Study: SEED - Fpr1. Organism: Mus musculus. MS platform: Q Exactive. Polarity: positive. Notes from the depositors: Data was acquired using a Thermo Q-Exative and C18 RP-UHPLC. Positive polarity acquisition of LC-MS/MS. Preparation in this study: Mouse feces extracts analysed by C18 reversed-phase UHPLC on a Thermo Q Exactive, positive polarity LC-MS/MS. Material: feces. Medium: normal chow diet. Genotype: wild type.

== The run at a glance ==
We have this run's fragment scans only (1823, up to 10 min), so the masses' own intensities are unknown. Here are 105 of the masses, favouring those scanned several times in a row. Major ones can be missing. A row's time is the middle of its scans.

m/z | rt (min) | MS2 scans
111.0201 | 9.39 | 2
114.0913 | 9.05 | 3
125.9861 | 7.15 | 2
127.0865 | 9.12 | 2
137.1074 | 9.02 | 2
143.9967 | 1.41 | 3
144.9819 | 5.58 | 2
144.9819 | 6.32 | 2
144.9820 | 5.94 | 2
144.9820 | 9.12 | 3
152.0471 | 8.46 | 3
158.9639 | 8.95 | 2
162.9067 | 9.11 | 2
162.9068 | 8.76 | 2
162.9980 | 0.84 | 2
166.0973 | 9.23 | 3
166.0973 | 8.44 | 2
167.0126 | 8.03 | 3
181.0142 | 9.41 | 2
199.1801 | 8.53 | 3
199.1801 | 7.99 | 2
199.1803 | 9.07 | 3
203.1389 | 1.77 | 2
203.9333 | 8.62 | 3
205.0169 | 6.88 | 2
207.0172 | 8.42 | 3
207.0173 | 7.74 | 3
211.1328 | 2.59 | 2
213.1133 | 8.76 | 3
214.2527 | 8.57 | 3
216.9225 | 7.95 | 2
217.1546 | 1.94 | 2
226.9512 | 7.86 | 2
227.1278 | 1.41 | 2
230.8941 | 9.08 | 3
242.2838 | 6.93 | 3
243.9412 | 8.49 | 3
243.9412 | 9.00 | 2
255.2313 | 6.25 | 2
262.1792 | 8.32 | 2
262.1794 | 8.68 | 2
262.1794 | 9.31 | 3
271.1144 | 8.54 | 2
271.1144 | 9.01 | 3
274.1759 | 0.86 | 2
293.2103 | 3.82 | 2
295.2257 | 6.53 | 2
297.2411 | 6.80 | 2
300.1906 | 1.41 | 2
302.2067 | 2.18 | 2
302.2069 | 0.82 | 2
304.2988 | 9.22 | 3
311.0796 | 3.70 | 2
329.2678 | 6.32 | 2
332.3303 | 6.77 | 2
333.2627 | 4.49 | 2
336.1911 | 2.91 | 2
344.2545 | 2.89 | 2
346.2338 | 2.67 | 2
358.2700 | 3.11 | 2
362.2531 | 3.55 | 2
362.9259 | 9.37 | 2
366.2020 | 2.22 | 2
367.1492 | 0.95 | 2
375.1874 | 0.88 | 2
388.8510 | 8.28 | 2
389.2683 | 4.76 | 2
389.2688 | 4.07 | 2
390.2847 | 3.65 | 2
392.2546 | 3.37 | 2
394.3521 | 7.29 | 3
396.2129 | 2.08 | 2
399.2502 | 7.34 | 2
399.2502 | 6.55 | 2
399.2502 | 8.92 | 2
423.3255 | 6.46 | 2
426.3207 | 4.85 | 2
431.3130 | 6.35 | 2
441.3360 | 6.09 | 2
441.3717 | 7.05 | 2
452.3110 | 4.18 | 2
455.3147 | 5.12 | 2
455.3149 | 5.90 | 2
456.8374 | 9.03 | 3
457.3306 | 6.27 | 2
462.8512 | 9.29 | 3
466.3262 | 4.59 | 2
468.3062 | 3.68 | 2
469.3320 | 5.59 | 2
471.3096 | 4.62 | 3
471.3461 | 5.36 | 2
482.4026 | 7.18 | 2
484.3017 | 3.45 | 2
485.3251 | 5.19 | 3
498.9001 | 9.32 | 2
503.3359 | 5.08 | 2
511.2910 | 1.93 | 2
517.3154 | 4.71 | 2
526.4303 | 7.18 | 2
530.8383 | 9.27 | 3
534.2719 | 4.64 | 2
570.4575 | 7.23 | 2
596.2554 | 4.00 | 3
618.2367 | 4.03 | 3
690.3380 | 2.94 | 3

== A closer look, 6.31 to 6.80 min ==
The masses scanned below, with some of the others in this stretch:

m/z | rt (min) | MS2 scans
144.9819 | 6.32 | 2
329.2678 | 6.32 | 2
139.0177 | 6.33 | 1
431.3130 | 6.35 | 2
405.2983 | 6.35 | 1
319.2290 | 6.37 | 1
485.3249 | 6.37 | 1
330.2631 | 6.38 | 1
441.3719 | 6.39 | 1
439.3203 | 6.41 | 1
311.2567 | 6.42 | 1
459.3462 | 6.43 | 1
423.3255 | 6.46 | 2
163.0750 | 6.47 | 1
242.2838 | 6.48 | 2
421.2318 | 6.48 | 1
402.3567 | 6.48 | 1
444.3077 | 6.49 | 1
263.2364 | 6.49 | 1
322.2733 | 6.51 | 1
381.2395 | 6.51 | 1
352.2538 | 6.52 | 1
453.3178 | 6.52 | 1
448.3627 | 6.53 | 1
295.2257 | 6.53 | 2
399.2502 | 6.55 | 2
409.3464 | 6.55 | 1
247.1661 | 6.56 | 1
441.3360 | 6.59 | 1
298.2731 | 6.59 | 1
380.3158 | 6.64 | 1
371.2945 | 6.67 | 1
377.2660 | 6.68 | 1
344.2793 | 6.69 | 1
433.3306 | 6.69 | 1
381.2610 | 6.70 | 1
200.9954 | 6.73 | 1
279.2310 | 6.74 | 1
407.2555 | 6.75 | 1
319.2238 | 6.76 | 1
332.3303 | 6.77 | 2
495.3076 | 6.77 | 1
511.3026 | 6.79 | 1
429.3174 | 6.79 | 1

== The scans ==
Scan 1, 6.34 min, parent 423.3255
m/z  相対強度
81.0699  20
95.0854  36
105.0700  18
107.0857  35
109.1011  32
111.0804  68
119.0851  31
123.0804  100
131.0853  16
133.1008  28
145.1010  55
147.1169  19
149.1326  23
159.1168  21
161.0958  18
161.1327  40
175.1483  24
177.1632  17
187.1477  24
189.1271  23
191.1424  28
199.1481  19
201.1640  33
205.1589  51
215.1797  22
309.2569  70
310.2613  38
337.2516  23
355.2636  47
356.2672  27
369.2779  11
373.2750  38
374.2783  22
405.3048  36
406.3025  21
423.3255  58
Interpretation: Ion formula probably C29H43O2+. May be an in-source fragment. Estimated probability 0.71.
Fragment ions: 81.0699: C6H9+ | 95.0854: C7H11+ | 105.0700: C8H9+ | 107.0857: C8H11+ | 109.1011: C8H13+ | 111.0804: C7H11O+ | 119.0851: C9H11+ | 123.0804: C8H11O+ | 131.0853: C10H11+ | 133.1008: C10H13+ | 145.1010: C11H13+ | 147.1169: C11H15+ | 149.1326: C11H17+ | 159.1168: C12H15+ | 161.0958: C11H13O+ | 161.1327: C12H17+ | 175.1483: C13H19+ | 177.1632: C13H21+ | 187.1477: C14H19+ | 189.1271: C13H17O+ | 191.1424: C13H19O+ | 199.1481: C15H19+ | 201.1640: C15H21+ | 205.1589: C14H21O+ | 215.1797: C16H23+ | 309.2569: C23H33+ | 337.2516: C24H33O+ | 355.2636: C24H35O2+ | 369.2779: C25H37O2+ | 423.3255: C29H43O2+ precursor

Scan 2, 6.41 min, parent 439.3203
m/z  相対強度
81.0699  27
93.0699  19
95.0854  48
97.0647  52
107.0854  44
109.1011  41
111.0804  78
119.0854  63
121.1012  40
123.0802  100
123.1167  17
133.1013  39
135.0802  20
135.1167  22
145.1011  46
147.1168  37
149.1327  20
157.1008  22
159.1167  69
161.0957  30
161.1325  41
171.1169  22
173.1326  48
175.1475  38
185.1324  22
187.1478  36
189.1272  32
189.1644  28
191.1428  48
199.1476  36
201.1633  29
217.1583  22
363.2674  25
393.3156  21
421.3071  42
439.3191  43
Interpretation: Level 3: related to the [M+H]+ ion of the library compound, CC1(C(=O)O)CCC2(C)CCC3(C)C(=C2C1)CC(=O)C1C2(C)CCC(=O)C(C)(C)C2CCC13C, with -CH2O (-30.0106 Da). (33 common, 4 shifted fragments) So [M+H]+ of C29H42O3. The link is tentative.
Fragment ions: 81.0699: C6H9+ | 93.0699: C7H9+ | 95.0854: C7H11+ | 107.0854: C8H11+ | 109.1011: C8H13+ | 119.0854: C9H11+ | 121.1012: C9H13+ | 123.0802: C8H11O+ | 123.1167: C9H15+ | 133.1013: C10H13+ | 135.0802: C9H11O+ | 135.1167: C10H15+ | 145.1011: C11H13+ | 147.1168: C11H15+ | 149.1327: C11H17+ | 157.1008: C12H13+ | 159.1167: C12H15+ | 161.0957: C11H13O+ | 161.1325: C12H17+ | 171.1169: C13H15+ | 173.1326: C13H17+ | 175.1475: C13H19+ | 185.1324: C14H17+ | 187.1478: C14H19+ | 189.1644: C14H21+ | 199.1476: C15H19+ | 217.1583: C15H21O+ | 393.3156: C28H41O+ | 439.3191: C29H43O3+ precursor

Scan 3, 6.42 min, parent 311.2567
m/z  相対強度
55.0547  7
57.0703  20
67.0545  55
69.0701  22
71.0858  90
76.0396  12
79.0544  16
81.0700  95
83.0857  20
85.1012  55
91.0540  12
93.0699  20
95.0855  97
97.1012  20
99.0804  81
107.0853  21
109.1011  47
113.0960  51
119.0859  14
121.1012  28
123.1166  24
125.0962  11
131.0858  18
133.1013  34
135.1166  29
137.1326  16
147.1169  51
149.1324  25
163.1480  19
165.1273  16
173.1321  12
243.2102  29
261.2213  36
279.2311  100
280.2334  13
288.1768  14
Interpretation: Tentatively the lipid FA 18:2;O methyl ester (C19H34O3, [M+H]+). Estimated probability 0.65.
Fragment ions: 55.0547: C4H7+ | 57.0703: C4H9+ | 67.0545: C5H7+ | 69.0701: C5H9+ | 71.0858: C5H11+ | 79.0544: C6H7+ | 81.0700: C6H9+ | 83.0857: C6H11+ | 85.1012: C6H13+ | 91.0540: C7H7+ | 93.0699: C7H9+ | 95.0855: C7H11+ | 97.1012: C7H13+ | 99.0804: C6H11O+ | 107.0853: C8H11+ | 109.1011: C8H13+ | 113.0960: C7H13O+ | 119.0859: C9H11+ | 121.1012: C9H13+ | 123.1166: C9H15+ | 125.0962: C8H13O+ | 131.0858: C10H11+ | 133.1013: C10H13+ | 135.1166: C10H15+ | 137.1326: C10H17+ | 147.1169: C11H15+ | 149.1324: C11H17+ | 163.1480: C12H19+ | 165.1273: C11H17O+ | 243.2102: C18H27+ | 261.2213: C18H29O+ | 279.2311: C18H31O2+

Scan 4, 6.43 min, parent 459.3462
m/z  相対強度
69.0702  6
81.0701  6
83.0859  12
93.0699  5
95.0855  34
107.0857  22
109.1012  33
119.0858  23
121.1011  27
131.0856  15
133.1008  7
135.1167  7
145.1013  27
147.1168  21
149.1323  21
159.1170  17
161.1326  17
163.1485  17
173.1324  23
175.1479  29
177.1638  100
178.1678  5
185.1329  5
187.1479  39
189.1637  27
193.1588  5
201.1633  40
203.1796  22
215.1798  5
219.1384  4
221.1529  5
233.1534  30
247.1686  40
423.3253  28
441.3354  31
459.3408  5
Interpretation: Ion C29H47O4+, likely [M+H]+ of C29H46O4; structure open. Estimated probability 0.97.
Fragment ions: 69.0702: C5H9+ | 81.0701: C6H9+ | 83.0859: C6H11+ | 93.0699: C7H9+ | 95.0855: C7H11+ | 107.0857: C8H11+ | 109.1012: C8H13+ | 119.0858: C9H11+ | 121.1011: C9H13+ | 131.0856: C10H11+ | 133.1008: C10H13+ | 135.1167: C10H15+ | 145.1013: C11H13+ | 147.1168: C11H15+ | 149.1323: C11H17+ | 159.1170: C12H15+ | 161.1326: C12H17+ | 163.1485: C12H19+ | 173.1324: C13H17+ | 175.1479: C13H19+ | 177.1638: C13H21+ | 185.1329: C14H17+ | 187.1479: C14H19+ | 189.1637: C14H21+ | 193.1588: C13H21O+ | 201.1633: C15H21+ | 203.1796: C15H23+ | 215.1798: C16H23+ | 219.1384: C14H19O2+ | 221.1529: C14H21O2+ | 233.1534: C15H21O2+ | 247.1686: C16H23O2+ | 423.3253: C29H43O2+ | 441.3354: C29H45O3+

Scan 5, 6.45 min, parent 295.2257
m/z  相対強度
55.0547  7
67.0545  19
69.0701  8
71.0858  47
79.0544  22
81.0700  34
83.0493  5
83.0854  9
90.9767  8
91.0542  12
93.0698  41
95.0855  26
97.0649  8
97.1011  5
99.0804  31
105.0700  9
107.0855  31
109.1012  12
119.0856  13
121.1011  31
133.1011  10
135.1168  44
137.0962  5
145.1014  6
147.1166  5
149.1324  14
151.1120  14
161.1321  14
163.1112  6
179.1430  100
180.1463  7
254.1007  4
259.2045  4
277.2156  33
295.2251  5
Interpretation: FA 18:3;O, C18H30O3, [M+H]+ (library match).
Fragment ions: 55.0547: C4H7+ | 67.0545: C5H7+ | 69.0701: C5H9+ | 71.0858: C5H11+ | 79.0544: C6H7+ | 81.0700: C6H9+ | 83.0493: C5H7O+ | 83.0854: C6H11+ | 91.0542: C7H7+ | 93.0698: C7H9+ | 95.0855: C7H11+ | 97.0649: C6H9O+ | 97.1011: C7H13+ | 99.0804: C6H11O+ | 105.0700: C8H9+ | 107.0855: C8H11+ | 109.1012: C8H13+ | 119.0856: C9H11+ | 121.1011: C9H13+ | 133.1011: C10H13+ | 135.1168: C10H15+ | 137.0962: C9H13O+ | 145.1014: C11H13+ | 147.1166: C11H15+ | 149.1324: C11H17+ | 151.1120: C10H15O+ | 161.1321: C12H17+ | 163.1112: C11H15O+ | 179.1430: C12H19O+ | 277.2156: C18H29O2+ | 295.2251: C18H31O3+ precursor

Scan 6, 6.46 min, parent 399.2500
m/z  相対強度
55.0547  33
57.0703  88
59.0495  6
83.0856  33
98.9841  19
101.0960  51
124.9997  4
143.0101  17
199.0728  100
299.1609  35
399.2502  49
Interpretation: Tri(butoxyethyl)phosphate, CCCCOCCOP(=O)(OCCOCCCC)OCCOCCCC; C18H39O7P, [M+H]+. No standard was run. Estimated probability 0.97. Class: Organic phosphoric acids and derivatives.
Fragment ions: 55.0547: C4H7+ | 57.0703: C4H9+ (*CCCC) | 59.0495: C3H7O+ | 83.0856: C6H11+ | 98.9841: H4O4P+ | 101.0960: C6H13O+ (*CCOCCCC) | 124.9997: C2H6O4P+ | 143.0101: C2H8O5P+ | 199.0728: C6H16O5P+ | 299.1609: C12H28O6P+ (*OP(=O)(OCCOCCCC)OCCOCCCC) | 399.2502: C18H40O7P+ precursor
Candidates for C18H39O7P [M+H]+, with the chance of each: Tri(butoxyethyl)phosphate, CCCCOCCOP(=O)(OCCOCCCC)OCCOCCCC, p=0.97 | something else, p=0.03

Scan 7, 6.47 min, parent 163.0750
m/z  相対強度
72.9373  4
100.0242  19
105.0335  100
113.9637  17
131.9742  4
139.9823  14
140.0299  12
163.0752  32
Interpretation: Composition C10H11O2+; not identified further. Estimated probability 0.94.
Fragment ions: 105.0335: C7H5O+ | 163.0752: C10H11O2+ precursor
Candidates, with the chance of each: 3-hydroxypropyl benzoate, O=C(OCCCO)c1ccccc1 as [M+H-H2O]+, p=0.05 | Benzoylacetone, CC(=O)CC(=O)c1ccccc1 as [M+H]+, p=0.05 | Allyl benzoate, C=CCOC(=O)c1ccccc1 as [M+H]+, p=0.04 | something else, p=0.86

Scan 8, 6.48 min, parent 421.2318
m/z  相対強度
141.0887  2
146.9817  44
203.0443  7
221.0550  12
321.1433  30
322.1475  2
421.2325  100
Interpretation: Appears at about the same time as scan 6, and together they fit one molecule, C18H39O7P, as [M+H]+ there and [M+Na]+ here. So this ion is probably C18H39NaO7P+.
Fragment ions: 141.0887: C6H14NaO2+ | 146.9817: C2H5NaO4P+ | 203.0443: C6H13NaO4P+ | 221.0550: C6H15NaO5P+ | 321.1433: C12H27NaO6P+ | 421.2325: C18H39NaO7P+ precursor
Candidates for C18H39O7P [M+Na]+, with the chance of each: Tri(butoxyethyl)phosphate, CCCCOCCOP(=O)(OCCOCCCC)OCCOCCCC, p=0.17 | something else, p=0.83

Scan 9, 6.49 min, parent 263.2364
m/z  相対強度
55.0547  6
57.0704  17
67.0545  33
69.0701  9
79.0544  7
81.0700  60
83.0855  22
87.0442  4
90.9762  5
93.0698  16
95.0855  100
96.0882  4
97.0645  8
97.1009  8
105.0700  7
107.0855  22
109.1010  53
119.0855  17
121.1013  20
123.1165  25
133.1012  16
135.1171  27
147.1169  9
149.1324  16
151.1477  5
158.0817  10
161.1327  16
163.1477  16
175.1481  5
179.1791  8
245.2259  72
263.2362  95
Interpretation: Composition C18H31O+; not identified further. Estimated probability 1.00. Class: Fatty Acyls.
Fragment ions: 55.0547: C4H7+ | 57.0704: C4H9+ | 67.0545: C5H7+ | 69.0701: C5H9+ | 79.0544: C6H7+ | 81.0700: C6H9+ | 83.0855: C6H11+ | 93.0698: C7H9+ | 95.0855: C7H11+ | 97.0645: C6H9O+ | 97.1009: C7H13+ | 105.0700: C8H9+ | 107.0855: C8H11+ | 109.1010: C8H13+ | 119.0855: C9H11+ | 121.1013: C9H13+ | 123.1165: C9H15+ | 133.1012: C10H13+ | 135.1171: C10H15+ | 147.1169: C11H15+ | 149.1324: C11H17+ | 151.1477: C11H19+ | 161.1327: C12H17+ | 163.1477: C12H19+ | 175.1481: C13H19+ | 179.1791: C13H23+ | 245.2259: C18H29+ | 263.2362: C18H31O+ precursor

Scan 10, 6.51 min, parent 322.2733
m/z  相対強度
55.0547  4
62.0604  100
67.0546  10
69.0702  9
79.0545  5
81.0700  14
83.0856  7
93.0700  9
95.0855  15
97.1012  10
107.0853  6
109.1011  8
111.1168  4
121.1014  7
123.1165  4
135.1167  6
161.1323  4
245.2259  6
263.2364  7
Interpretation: Tentatively the lipid NAE 18:3 (C20H35NO2, [M+H]+). Estimated probability 0.96.
Fragment ions: 55.0547: C4H7+ | 62.0604: C2H8NO+ | 67.0546: C5H7+ | 69.0702: C5H9+ | 79.0545: C6H7+ | 81.0700: C6H9+ | 83.0856: C6H11+ | 93.0700: C7H9+ | 95.0855: C7H11+ | 97.1012: C7H13+ | 107.0853: C8H11+ | 109.1011: C8H13+ | 111.1168: C8H15+ | 121.1014: C9H13+ | 123.1165: C9H15+ | 135.1167: C10H15+ | 161.1323: C12H17+ | 245.2259: C18H29+ | 263.2364: C18H31O+

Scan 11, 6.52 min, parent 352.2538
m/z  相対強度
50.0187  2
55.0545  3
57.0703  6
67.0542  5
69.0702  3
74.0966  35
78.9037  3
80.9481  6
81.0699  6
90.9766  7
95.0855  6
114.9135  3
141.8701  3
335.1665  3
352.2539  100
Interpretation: Fragments with one fitting formula: 95.0855 C7H11+, 81.0699 C6H9+, 74.0966 C4H12N+, 69.0702 C5H9+, 67.0542 C5H7+, 57.0703 C4H9+, 55.0545 C4H7+.

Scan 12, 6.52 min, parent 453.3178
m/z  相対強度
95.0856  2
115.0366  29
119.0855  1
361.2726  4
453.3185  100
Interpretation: Ion C24H46NaO6+, likely [M+Na]+ of C24H46O6; structure open. Estimated probability 0.94.
Fragment ions: 95.0856: C7H11+ | 115.0366: C3H8NaO3+ | 119.0855: C9H11+ | 453.3185: C24H46NaO6+ precursor

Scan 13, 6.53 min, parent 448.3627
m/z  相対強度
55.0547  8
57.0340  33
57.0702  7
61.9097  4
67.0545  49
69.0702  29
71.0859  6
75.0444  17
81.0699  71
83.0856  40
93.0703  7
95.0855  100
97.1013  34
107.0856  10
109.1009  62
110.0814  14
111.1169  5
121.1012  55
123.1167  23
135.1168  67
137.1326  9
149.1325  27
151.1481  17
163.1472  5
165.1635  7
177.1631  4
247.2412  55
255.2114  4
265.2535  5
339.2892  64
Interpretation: Comes out with scan 12, and the two masses fit one molecule, C24H46O6, as [M+Na]+ there and [M+NH4]+ here. Tentatively Diglyceryl monooleate, CCCCCCCCC=CCCCCCCCC(=O)OCC(O)COCC(O)CO or a related isomer (C24H46O6, [M+NH4]+). Estimated probability 0.51. Class: Glycerolipids.
Fragment ions: 55.0547: C4H7+ | 57.0340: C3H5O+ | 57.0702: C4H9+ | 67.0545: C5H7+ | 69.0702: C5H9+ | 71.0859: C5H11+ | 75.0444: C3H7O2+ | 81.0699: C6H9+ | 83.0856: C6H11+ | 93.0703: C7H9+ | 95.0855: C7H11+ | 97.1013: C7H13+ | 107.0856: C8H11+ | 109.1009: C8H13+ | 111.1169: C8H15+ | 121.1012: C9H13+ | 123.1167: C9H15+ | 135.1168: C10H15+ | 137.1326: C10H17+ | 149.1325: C11H17+ | 151.1481: C11H19+ | 163.1472: C12H19+ | 165.1635: C12H21+ | 177.1631: C13H21+ | 339.2892: C21H39O3+
Candidates for C24H46O6 [M+NH4]+, with the chance of each: Diglyceryl monooleate, CCCCCCCCC=CCCCCCCCC(=O)OCC(O)COCC(O)CO, p=0.28 | [2-(2,3-dihydroxypropoxy)-3-hydroxypropyl] octadec-9-enoate, CCCCCCCCC=CCCCCCCCC(=O)OCC(CO)OCC(O)CO, p=0.09 | CCCCCCCCC=CCCCCCCCC(=O)OC(CO)COCC(O)CO, p=0.06 | something else, p=0.57

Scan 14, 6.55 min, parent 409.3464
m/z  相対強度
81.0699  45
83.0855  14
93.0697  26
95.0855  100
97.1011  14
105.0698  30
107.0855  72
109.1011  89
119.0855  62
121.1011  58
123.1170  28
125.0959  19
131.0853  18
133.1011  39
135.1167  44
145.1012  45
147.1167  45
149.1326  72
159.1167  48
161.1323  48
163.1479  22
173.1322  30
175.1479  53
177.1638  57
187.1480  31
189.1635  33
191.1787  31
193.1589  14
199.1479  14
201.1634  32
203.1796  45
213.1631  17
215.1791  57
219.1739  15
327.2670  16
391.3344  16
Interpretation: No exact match. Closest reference: 3-Hydroxy-11-ursen-28,13-olide, CC1CCC23CCC4(C)C5(C)CCC6C(C)(C)C(O)CCC6(C)C5C=CC4(OC2=O)C3C1C ([M+H-H2O]+ 437.3414), shifted by -27.9949 (-CO). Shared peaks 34, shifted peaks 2. That gives C29H45O+. The formula is firmer than the structure.
Fragment ions: 81.0699: C6H9+ | 93.0697: C7H9+ | 95.0855: C7H11+ | 105.0698: C8H9+ | 107.0855: C8H11+ | 109.1011: C8H13+ | 119.0855: C9H11+ | 121.1011: C9H13+ | 123.1170: C9H15+ | 125.0959: C8H13O+ | 131.0853: C10H11+ | 133.1011: C10H13+ | 135.1167: C10H15+ | 145.1012: C11H13+ | 147.1167: C11H15+ | 149.1326: C11H17+ | 159.1167: C12H15+ | 161.1323: C12H17+ | 163.1479: C12H19+ | 173.1322: C13H17+ | 175.1479: C13H19+ | 177.1638: C13H21+ | 187.1480: C14H19+ | 189.1635: C14H21+ | 191.1787: C14H23+ | 199.1479: C15H19+ | 201.1634: C15H21+ | 203.1796: C15H23+ | 213.1631: C16H21+ | 215.1791: C16H23+ | 219.1739: C15H23O+ | 391.3344: C29H43+

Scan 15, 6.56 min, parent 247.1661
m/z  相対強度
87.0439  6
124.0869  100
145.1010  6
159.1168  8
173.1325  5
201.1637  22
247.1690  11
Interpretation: Ion formula probably C16H23O2+.

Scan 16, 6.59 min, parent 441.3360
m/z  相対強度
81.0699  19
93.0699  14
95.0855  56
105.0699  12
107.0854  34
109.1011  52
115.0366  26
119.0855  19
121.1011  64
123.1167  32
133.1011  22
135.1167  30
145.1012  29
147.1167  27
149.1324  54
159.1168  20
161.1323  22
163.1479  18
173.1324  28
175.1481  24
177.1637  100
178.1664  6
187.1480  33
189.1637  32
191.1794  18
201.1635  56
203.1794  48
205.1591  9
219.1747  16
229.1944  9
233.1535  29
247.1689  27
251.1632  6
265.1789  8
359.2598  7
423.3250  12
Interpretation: Composition C29H45O3+; not identified further. Estimated probability 1.00. Class: Prenol lipids.
Fragment ions: 81.0699: C6H9+ | 93.0699: C7H9+ | 95.0855: C7H11+ | 105.0699: C8H9+ | 107.0854: C8H11+ | 109.1011: C8H13+ | 119.0855: C9H11+ | 121.1011: C9H13+ | 123.1167: C9H15+ | 133.1011: C10H13+ | 135.1167: C10H15+ | 145.1012: C11H13+ | 147.1167: C11H15+ | 149.1324: C11H17+ | 159.1168: C12H15+ | 161.1323: C12H17+ | 163.1479: C12H19+ | 173.1324: C13H17+ | 175.1481: C13H19+ | 177.1637: C13H21+ | 187.1480: C14H19+ | 189.1637: C14H21+ | 191.1794: C14H23+ | 201.1635: C15H21+ | 203.1794: C15H23+ | 205.1591: C14H21O+ | 219.1747: C15H23O+ | 229.1944: C17H25+ | 233.1535: C15H21O2+ | 247.1689: C16H23O2+ | 251.1632: C15H23O3+ | 265.1789: C16H25O3+ | 359.2598: C23H35O3+ | 423.3250: C29H43O2+

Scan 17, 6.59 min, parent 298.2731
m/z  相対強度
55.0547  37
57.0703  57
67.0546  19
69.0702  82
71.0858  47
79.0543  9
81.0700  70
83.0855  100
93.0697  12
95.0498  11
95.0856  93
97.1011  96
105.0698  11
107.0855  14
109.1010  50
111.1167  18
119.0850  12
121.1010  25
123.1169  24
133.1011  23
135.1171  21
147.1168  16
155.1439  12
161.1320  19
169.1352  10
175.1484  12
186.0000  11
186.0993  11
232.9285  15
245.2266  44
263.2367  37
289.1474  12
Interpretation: Composition C18H36NO2+; not identified further. Estimated probability 1.00.
Fragment ions: 55.0547: C4H7+ | 57.0703: C4H9+ | 67.0546: C5H7+ | 69.0702: C5H9+ | 71.0858: C5H11+ | 79.0543: C6H7+ | 81.0700: C6H9+ | 83.0855: C6H11+ | 93.0697: C7H9+ | 95.0498: C6H7O+ | 95.0856: C7H11+ | 97.1011: C7H13+ | 105.0698: C8H9+ | 107.0855: C8H11+ | 109.1010: C8H13+ | 111.1167: C8H15+ | 119.0850: C9H11+ | 121.1010: C9H13+ | 123.1169: C9H15+ | 133.1011: C10H13+ | 135.1171: C10H15+ | 147.1168: C11H15+ | 155.1439: C10H19O+ | 161.1320: C12H17+ | 245.2266: C18H29+ | 263.2367: C18H31O+

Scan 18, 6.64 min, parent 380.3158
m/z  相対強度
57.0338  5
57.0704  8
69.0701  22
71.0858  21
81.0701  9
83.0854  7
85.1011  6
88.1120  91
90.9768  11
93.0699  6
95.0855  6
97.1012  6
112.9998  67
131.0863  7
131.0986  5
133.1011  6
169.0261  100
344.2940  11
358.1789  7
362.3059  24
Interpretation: Ion formula probably C23H42NO3+.

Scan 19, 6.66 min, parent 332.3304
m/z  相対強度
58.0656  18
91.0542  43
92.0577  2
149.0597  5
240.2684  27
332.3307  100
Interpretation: Composition C23H42N+; not identified further. Estimated probability 1.00. Class: Benzene and substituted derivatives.
Fragment ions: 58.0656: C3H8N+ | 91.0542: C7H7+ | 240.2684: C16H34N+ | 332.3307: C23H42N+ precursor

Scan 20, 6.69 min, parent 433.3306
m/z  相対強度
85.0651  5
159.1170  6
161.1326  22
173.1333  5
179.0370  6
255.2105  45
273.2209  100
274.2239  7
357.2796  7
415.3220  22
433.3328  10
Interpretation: Ion C27H45O4+, likely [M+H]+ of C27H44O4; structure open. Estimated probability 0.96.
Fragment ions: 85.0651: C5H9O+ | 159.1170: C12H15+ | 161.1326: C12H17+ | 173.1333: C13H17+ | 255.2105: C19H27+ | 273.2209: C19H29O+ | 357.2796: C24H37O2+ | 415.3220: C27H43O3+ | 433.3328: C27H45O4+ precursor

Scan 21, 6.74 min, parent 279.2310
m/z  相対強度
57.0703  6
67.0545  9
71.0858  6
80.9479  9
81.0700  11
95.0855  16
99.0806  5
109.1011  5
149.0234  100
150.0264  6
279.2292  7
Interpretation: Composition C18H31O2+; not identified further. May be an in-source fragment. Much of the strong signal is not assigned to this ion.

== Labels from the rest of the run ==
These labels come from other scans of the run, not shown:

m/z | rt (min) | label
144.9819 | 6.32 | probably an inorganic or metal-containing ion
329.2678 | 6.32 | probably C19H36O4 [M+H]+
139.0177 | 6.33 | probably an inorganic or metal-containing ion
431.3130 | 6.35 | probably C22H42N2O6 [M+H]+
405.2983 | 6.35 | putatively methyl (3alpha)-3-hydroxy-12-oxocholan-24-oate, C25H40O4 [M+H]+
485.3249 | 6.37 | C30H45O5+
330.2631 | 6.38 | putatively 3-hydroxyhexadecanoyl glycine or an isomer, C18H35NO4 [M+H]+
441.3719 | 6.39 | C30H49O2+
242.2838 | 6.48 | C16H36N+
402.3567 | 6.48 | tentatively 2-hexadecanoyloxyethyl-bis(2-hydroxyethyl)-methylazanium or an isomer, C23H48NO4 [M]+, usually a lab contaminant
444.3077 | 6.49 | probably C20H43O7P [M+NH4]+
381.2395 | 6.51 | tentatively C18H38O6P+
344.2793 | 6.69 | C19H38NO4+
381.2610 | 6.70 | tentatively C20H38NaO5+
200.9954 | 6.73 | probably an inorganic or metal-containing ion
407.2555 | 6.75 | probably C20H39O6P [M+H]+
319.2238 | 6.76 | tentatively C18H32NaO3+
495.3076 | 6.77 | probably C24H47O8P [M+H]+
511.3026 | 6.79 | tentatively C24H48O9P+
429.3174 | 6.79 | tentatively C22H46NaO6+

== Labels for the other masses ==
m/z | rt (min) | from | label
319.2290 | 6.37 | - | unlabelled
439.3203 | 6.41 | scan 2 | probably C29H42O3 [M+H]+
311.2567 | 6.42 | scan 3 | tentatively FA 18:2;O methyl ester, C19H34O3 [M+H]+
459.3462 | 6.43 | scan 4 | probably C29H46O4 [M+H]+
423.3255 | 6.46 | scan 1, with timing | probably [M+H-2H2O]+ of the molecule that gives 459.3462 (C29H46O4)
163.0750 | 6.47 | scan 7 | C10H11O2+
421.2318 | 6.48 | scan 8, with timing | probably [M+Na]+ of the molecule that gives 399.2502 (Tri(butoxyethyl)phosphate), usually a lab contaminant
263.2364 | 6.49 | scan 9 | C18H31O+
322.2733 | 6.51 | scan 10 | tentatively NAE 18:3, C20H35NO2 [M+H]+
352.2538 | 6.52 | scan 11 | unlabelled
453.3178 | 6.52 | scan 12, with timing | probably [M+Na]+ of the molecule that gives 448.3627 (tentatively Diglyceryl monooleate or an isomer)
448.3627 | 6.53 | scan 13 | tentatively Diglyceryl monooleate or an isomer, C24H46O6 [M+NH4]+
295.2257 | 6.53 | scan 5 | putatively FA 18:3;O, C18H30O3 [M+H]+
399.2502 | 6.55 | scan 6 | Tri(butoxyethyl)phosphate, C18H39O7P [M+H]+, usually a lab contaminant
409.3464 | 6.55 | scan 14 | C29H45O+
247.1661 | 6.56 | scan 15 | tentatively C16H23O2+
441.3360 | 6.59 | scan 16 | C29H45O3+
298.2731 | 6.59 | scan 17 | C18H36NO2+
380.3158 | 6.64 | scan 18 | tentatively C23H42NO3+
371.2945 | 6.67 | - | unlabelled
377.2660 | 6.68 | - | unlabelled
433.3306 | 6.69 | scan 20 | probably C27H44O4 [M+H]+
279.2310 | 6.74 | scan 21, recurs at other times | probably C18H31O2+ (the spectrum may be mixed) (perhaps background, or a peak's tail)
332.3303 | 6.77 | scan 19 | C23H42N+

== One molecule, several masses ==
- At 6.43 min, 2 masses probably come from one molecule, C29H46O4: 459.3462 [M+H]+ and 423.3255 [M+H-2H2O]+.
- At 6.53 min, 2 masses probably come from one molecule, tentatively Diglyceryl monooleate or an isomer (C24H46O6): 448.3627 [M+NH4]+ and 453.3178 [M+Na]+.
- At 6.55 min, 2 masses probably come from one molecule, Tri(butoxyethyl)phosphate (C18H39O7P), usually a lab contaminant: 399.2502 [M+H]+ and 421.2318 [M+Na]+.